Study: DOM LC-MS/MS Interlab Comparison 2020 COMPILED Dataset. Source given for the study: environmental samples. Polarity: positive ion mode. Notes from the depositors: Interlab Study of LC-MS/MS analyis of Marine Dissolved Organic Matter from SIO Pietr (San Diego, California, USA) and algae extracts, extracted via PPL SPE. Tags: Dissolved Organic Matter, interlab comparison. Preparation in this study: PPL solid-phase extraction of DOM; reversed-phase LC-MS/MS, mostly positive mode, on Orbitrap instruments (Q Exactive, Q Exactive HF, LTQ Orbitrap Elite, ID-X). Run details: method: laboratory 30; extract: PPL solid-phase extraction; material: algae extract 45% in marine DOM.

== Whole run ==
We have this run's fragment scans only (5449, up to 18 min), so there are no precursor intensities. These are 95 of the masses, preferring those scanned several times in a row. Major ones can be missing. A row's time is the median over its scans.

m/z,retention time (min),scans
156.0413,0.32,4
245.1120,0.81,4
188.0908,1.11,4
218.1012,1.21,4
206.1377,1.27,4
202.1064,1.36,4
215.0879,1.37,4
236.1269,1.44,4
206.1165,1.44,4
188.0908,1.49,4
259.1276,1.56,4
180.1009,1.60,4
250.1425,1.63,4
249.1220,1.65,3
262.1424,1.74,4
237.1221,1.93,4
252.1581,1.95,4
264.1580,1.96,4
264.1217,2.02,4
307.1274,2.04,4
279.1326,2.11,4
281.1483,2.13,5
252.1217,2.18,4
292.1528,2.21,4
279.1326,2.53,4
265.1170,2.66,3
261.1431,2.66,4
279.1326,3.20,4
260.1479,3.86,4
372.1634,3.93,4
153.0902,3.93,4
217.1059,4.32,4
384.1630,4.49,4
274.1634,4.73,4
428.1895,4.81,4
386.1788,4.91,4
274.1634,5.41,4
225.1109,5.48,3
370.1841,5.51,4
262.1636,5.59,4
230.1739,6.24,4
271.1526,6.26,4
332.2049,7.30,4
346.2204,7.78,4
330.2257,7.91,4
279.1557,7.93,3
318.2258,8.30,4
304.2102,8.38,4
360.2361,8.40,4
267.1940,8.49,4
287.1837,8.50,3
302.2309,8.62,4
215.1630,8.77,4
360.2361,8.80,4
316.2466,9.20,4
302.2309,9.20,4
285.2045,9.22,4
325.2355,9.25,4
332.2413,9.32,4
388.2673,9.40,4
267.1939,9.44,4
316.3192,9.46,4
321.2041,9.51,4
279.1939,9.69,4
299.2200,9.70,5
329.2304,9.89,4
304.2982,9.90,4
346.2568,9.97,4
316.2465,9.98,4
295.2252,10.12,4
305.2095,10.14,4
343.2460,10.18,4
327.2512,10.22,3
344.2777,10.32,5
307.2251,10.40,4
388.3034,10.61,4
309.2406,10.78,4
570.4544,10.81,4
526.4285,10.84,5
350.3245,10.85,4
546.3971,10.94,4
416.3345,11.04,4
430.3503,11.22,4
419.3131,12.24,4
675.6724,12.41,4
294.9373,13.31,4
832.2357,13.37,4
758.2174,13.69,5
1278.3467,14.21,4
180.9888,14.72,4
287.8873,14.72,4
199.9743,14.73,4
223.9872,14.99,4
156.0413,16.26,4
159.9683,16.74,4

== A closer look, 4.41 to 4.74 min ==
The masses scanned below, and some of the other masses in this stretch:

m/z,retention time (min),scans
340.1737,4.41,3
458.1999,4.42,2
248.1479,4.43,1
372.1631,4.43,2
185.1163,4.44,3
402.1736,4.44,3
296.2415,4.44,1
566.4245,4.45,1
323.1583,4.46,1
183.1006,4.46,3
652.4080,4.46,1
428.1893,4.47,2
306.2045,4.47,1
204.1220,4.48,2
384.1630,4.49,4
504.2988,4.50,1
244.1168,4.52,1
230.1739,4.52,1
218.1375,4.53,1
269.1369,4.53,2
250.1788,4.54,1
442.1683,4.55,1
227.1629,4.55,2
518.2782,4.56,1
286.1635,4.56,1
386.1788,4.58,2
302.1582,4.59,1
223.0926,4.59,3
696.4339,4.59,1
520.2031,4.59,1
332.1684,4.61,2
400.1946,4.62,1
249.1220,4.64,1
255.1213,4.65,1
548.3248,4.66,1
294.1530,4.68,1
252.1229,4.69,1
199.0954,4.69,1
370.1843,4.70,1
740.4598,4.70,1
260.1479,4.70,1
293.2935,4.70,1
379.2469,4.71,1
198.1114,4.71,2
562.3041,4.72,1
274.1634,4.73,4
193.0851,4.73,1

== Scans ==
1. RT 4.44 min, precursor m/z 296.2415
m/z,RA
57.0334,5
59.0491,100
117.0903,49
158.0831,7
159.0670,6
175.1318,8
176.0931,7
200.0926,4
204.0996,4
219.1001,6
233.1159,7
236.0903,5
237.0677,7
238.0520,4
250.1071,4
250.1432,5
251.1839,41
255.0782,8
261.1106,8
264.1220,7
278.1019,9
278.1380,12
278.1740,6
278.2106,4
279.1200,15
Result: Neutral losses: C2H7N to 251.1839. Best ion formula, uncertain: C14H34NO5+. This spectrum alone may not be enough to confirm it.
Ranked candidates for C14H30O5 [M+NH4]+:
1-[2-[2-[2-(2-ethoxyethoxy)ethoxy]ethoxy]ethoxy]butane, CCCCOCCOCCOCCOCCOCC 0.31
other 0.69

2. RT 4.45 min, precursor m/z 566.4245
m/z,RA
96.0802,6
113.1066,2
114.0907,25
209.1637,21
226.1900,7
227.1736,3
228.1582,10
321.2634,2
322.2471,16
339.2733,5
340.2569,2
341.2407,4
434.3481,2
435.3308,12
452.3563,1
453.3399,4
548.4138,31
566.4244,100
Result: Neutral losses: H2O to 548.4138. [M+H]+ of C30H55N5O5; best candidate, uncertain: O=C1CCCCCNC(=O)CCCCCNC(=O)CCCCCNC(=O)CCCCCNC(=O)CCCCCN1.
Ranked candidates for C30H55N5O5 [M+H]+:
O=C1CCCCCNC(=O)CCCCCNC(=O)CCCCCNC(=O)CCCCCNC(=O)CCCCCN1 0.58
other 0.42

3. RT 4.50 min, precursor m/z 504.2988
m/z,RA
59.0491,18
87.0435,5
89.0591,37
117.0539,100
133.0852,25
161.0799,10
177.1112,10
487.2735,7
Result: [M+NH4]+ of C21H42O12, probably COC(=O)COCCOCCOCCOCCOCCOCCOCCOCCOCCO. Likely class: Carboxylic acids and derivatives.
Ranked candidates for C21H42O12 [M+NH4]+:
COC(=O)COCCOCCOCCOCCOCCOCCOCCOCCOCCO 0.78
other 0.22

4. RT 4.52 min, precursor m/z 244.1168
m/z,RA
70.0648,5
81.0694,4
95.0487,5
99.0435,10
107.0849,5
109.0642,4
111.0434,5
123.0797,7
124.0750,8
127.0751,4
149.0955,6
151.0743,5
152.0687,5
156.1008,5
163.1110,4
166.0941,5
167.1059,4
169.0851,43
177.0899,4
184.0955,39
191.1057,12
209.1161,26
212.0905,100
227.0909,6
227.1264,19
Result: Neutral losses: CH4O to 212.0905, C2H4O2 to 184.0955, C2H5NO2 to 169.0851. Likely formula C11H17NO5 ([M+H]+, ion C11H18NO5+).

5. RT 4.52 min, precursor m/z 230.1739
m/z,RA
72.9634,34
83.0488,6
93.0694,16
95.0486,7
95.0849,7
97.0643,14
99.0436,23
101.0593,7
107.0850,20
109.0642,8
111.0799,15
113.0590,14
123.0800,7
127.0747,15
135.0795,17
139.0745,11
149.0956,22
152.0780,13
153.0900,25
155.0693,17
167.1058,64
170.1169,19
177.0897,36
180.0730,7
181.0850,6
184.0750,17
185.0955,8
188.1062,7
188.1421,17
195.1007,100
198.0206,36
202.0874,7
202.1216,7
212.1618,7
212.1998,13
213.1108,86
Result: Likely formula C12H20O3 ([M+NH4]+, ion C12H24NO3+).

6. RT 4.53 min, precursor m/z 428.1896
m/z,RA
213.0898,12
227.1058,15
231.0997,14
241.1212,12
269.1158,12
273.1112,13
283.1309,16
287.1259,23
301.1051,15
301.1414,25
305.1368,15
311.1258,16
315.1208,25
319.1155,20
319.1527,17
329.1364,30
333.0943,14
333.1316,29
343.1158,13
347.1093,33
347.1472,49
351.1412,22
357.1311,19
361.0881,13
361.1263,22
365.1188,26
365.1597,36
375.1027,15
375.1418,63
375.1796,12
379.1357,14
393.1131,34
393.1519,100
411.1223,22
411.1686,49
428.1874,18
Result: Likely formula C20H26O9 ([M+NH4]+, ion C20H30NO9+).

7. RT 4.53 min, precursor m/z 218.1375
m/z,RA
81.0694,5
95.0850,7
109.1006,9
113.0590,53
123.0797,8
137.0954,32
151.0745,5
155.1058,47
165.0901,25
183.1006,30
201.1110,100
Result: Ion formula C10H20NO4+; adduct and structure open.

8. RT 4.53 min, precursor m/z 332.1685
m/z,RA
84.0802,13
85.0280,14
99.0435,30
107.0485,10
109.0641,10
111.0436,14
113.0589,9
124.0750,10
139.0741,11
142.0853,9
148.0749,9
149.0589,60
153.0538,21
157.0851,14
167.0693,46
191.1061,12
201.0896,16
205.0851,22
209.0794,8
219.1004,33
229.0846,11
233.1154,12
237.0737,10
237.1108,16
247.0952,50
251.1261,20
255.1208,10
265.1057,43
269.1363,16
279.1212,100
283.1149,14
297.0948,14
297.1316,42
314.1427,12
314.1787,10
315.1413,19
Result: Likely formula C15H22O7 ([M+NH4]+, ion C15H26NO7+).

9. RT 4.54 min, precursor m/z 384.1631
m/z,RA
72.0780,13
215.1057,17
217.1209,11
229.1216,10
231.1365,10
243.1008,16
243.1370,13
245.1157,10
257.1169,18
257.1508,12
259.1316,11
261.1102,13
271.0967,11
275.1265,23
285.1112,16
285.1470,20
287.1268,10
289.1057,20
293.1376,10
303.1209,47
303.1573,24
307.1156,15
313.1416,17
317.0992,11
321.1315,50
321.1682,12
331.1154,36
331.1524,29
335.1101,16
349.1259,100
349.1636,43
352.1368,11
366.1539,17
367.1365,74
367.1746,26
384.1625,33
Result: Ion formula C18H26NO8+; adduct and structure open.

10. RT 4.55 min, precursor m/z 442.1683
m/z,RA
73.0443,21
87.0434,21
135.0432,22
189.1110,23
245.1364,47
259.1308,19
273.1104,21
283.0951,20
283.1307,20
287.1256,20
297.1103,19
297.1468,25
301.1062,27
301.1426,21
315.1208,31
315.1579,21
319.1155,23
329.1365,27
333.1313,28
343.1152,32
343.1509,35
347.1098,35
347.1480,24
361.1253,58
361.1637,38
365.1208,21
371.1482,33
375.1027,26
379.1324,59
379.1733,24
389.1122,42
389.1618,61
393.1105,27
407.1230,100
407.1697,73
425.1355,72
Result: Likely formula C20H24O10 ([M+NH4]+, ion C20H28NO10+).

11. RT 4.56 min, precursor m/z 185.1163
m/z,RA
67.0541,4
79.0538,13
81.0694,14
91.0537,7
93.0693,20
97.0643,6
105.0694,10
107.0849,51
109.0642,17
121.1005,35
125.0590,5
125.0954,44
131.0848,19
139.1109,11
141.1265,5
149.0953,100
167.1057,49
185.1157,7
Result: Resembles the [M+H-H2O]+ spectrum of 3-hydroxy-4-decenoic acid (CCCCCC=CC(O)CC(=O)O, m/z 169.1223); the precursor differs by +O. That gives C10H17O3+. Reads as an extra oxygen (hydroxylated or oxidized form). The formula is firmer than the structure.

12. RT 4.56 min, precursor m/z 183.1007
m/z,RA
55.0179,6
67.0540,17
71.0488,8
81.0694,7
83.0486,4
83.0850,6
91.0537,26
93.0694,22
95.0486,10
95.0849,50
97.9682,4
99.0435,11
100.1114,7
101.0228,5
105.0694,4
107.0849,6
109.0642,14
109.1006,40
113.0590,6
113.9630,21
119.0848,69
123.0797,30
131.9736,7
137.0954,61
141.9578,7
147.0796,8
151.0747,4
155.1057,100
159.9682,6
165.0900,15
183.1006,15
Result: Ion formula C10H15O3+; adduct and structure open.

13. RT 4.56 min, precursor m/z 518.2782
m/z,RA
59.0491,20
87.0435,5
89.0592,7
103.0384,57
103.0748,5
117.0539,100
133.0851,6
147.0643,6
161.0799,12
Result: [M+NH4]+ of C21H40O13; best candidate, uncertain: COC(=O)COCCOCCOCCOCCOCCOCCOCCOCCOCC(=O)O. Likely class: Carboxylic acids and derivatives.
Ranked candidates for C21H40O13 [M+NH4]+:
COC(=O)COCCOCCOCCOCCOCCOCCOCCOCCOCC(=O)O 0.66
other 0.34

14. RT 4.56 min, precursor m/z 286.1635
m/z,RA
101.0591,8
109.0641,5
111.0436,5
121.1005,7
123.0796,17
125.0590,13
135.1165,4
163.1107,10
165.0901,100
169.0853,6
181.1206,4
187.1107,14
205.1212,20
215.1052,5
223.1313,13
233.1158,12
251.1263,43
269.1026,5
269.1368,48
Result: Likely formula C14H20O5 ([M+NH4]+, ion C14H24NO5+).

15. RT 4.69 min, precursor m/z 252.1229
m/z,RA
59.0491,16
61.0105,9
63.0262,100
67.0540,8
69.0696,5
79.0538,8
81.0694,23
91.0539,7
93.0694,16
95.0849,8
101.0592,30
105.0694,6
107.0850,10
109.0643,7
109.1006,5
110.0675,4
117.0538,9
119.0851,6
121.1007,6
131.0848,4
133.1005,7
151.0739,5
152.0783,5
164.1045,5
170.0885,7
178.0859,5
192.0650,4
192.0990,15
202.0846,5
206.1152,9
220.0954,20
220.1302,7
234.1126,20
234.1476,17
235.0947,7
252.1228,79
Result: Neutral losses: H2O to 234.1126. By mass alone: 107.0850 C8H11+, 101.0592 C5H9O2+, 93.0694 C7H9+, 81.0694 C6H9+, 59.0491 C3H7O+.

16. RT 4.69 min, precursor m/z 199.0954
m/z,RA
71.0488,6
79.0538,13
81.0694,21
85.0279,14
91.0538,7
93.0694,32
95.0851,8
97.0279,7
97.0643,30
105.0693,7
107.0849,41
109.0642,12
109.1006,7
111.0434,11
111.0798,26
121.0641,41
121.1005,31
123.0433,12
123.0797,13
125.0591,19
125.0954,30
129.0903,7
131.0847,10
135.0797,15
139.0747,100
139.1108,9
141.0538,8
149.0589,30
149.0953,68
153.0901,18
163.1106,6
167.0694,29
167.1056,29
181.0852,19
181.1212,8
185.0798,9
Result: Ion formula C10H15O4+; adduct and structure open.

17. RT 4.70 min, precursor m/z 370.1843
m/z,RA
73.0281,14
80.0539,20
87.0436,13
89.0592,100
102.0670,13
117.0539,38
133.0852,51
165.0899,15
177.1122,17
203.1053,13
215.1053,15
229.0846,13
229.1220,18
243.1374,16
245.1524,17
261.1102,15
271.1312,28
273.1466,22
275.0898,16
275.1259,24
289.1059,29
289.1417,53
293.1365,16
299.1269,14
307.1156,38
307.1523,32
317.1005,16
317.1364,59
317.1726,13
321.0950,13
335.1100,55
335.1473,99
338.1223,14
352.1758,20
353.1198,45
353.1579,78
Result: Ion formula C18H28NO7+; adduct and structure open.

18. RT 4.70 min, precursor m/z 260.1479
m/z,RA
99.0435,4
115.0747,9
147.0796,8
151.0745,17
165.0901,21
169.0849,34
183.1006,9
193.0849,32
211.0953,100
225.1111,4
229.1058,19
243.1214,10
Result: Ion formula C12H22NO5+; adduct and structure open.

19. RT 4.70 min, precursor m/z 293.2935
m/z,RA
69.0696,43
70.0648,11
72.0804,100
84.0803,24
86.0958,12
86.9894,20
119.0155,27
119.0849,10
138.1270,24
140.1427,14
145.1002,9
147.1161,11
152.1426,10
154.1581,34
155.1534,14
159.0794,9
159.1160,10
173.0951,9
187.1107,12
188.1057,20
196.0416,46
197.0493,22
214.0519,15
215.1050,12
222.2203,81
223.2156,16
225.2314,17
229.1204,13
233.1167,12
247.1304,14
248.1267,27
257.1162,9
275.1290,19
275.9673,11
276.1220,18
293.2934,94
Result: Neutral losses: C5H8 to 225.2314. Best ion formula, uncertain: C19H37N2+.

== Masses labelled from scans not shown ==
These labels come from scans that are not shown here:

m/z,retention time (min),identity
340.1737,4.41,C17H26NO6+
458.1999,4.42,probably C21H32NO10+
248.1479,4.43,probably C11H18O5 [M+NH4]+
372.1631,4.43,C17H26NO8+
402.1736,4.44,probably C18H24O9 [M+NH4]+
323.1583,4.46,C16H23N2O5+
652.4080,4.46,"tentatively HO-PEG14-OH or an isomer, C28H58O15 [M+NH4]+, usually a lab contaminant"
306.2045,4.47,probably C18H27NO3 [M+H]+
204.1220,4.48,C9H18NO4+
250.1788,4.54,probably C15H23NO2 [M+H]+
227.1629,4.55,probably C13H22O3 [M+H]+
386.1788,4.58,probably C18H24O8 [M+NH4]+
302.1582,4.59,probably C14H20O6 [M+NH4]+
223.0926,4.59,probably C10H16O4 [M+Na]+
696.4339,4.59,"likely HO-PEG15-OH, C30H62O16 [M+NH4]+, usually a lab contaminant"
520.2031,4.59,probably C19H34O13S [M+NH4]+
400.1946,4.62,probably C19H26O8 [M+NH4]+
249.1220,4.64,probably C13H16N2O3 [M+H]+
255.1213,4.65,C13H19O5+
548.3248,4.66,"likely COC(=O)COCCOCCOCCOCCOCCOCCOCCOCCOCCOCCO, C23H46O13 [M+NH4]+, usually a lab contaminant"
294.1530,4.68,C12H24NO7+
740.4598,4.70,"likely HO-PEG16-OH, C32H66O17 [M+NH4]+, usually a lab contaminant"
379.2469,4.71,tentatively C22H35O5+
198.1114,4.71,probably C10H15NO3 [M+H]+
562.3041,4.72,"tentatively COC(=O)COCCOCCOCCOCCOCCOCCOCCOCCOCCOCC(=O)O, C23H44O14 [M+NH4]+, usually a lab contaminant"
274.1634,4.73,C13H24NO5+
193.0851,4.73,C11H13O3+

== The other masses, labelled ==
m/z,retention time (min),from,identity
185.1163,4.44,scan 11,C10H17O3+
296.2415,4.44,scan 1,tentatively C14H34NO5+
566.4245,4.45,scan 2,"tentatively O=C1CCCCCNC(=O)CCCCCNC(=O)CCCCCNC(=O)CCCCCNC(=O)CCCCCN1, C30H55N5O5 [M+H]+, usually a lab contaminant"
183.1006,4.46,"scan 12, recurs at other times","C10H15O3+ (perhaps background, or a peak's tail)"
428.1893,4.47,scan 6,probably C20H26O9 [M+NH4]+
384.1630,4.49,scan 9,C18H26NO8+
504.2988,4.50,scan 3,"likely COC(=O)COCCOCCOCCOCCOCCOCCOCCOCCOCCO, C21H42O12 [M+NH4]+, usually a lab contaminant"
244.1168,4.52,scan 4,probably C11H17NO5 [M+H]+
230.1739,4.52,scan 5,probably C12H20O3 [M+NH4]+
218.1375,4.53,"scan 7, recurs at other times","C10H20NO4+ (perhaps background, or a peak's tail)"
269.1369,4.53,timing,probably [M+H]+ of the molecule that gives 286.1635 (C14H20O5)
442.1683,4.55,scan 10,probably C20H24O10 [M+NH4]+
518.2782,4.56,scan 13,"tentatively COC(=O)COCCOCCOCCOCCOCCOCCOCCOCCOCC(=O)O, C21H40O13 [M+NH4]+, usually a lab contaminant"
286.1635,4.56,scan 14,probably C14H20O5 [M+NH4]+
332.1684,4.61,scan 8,probably C15H22O7 [M+NH4]+
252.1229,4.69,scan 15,unlabelled
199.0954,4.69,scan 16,C10H15O4+
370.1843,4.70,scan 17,C18H28NO7+
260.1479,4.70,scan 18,C12H22NO5+
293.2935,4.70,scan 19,tentatively C19H37N2+

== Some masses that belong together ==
- At 4.56 min, 2 masses probably come from one molecule, C14H20O5: 286.1635 [M+NH4]+ and 269.1369 [M+H]+.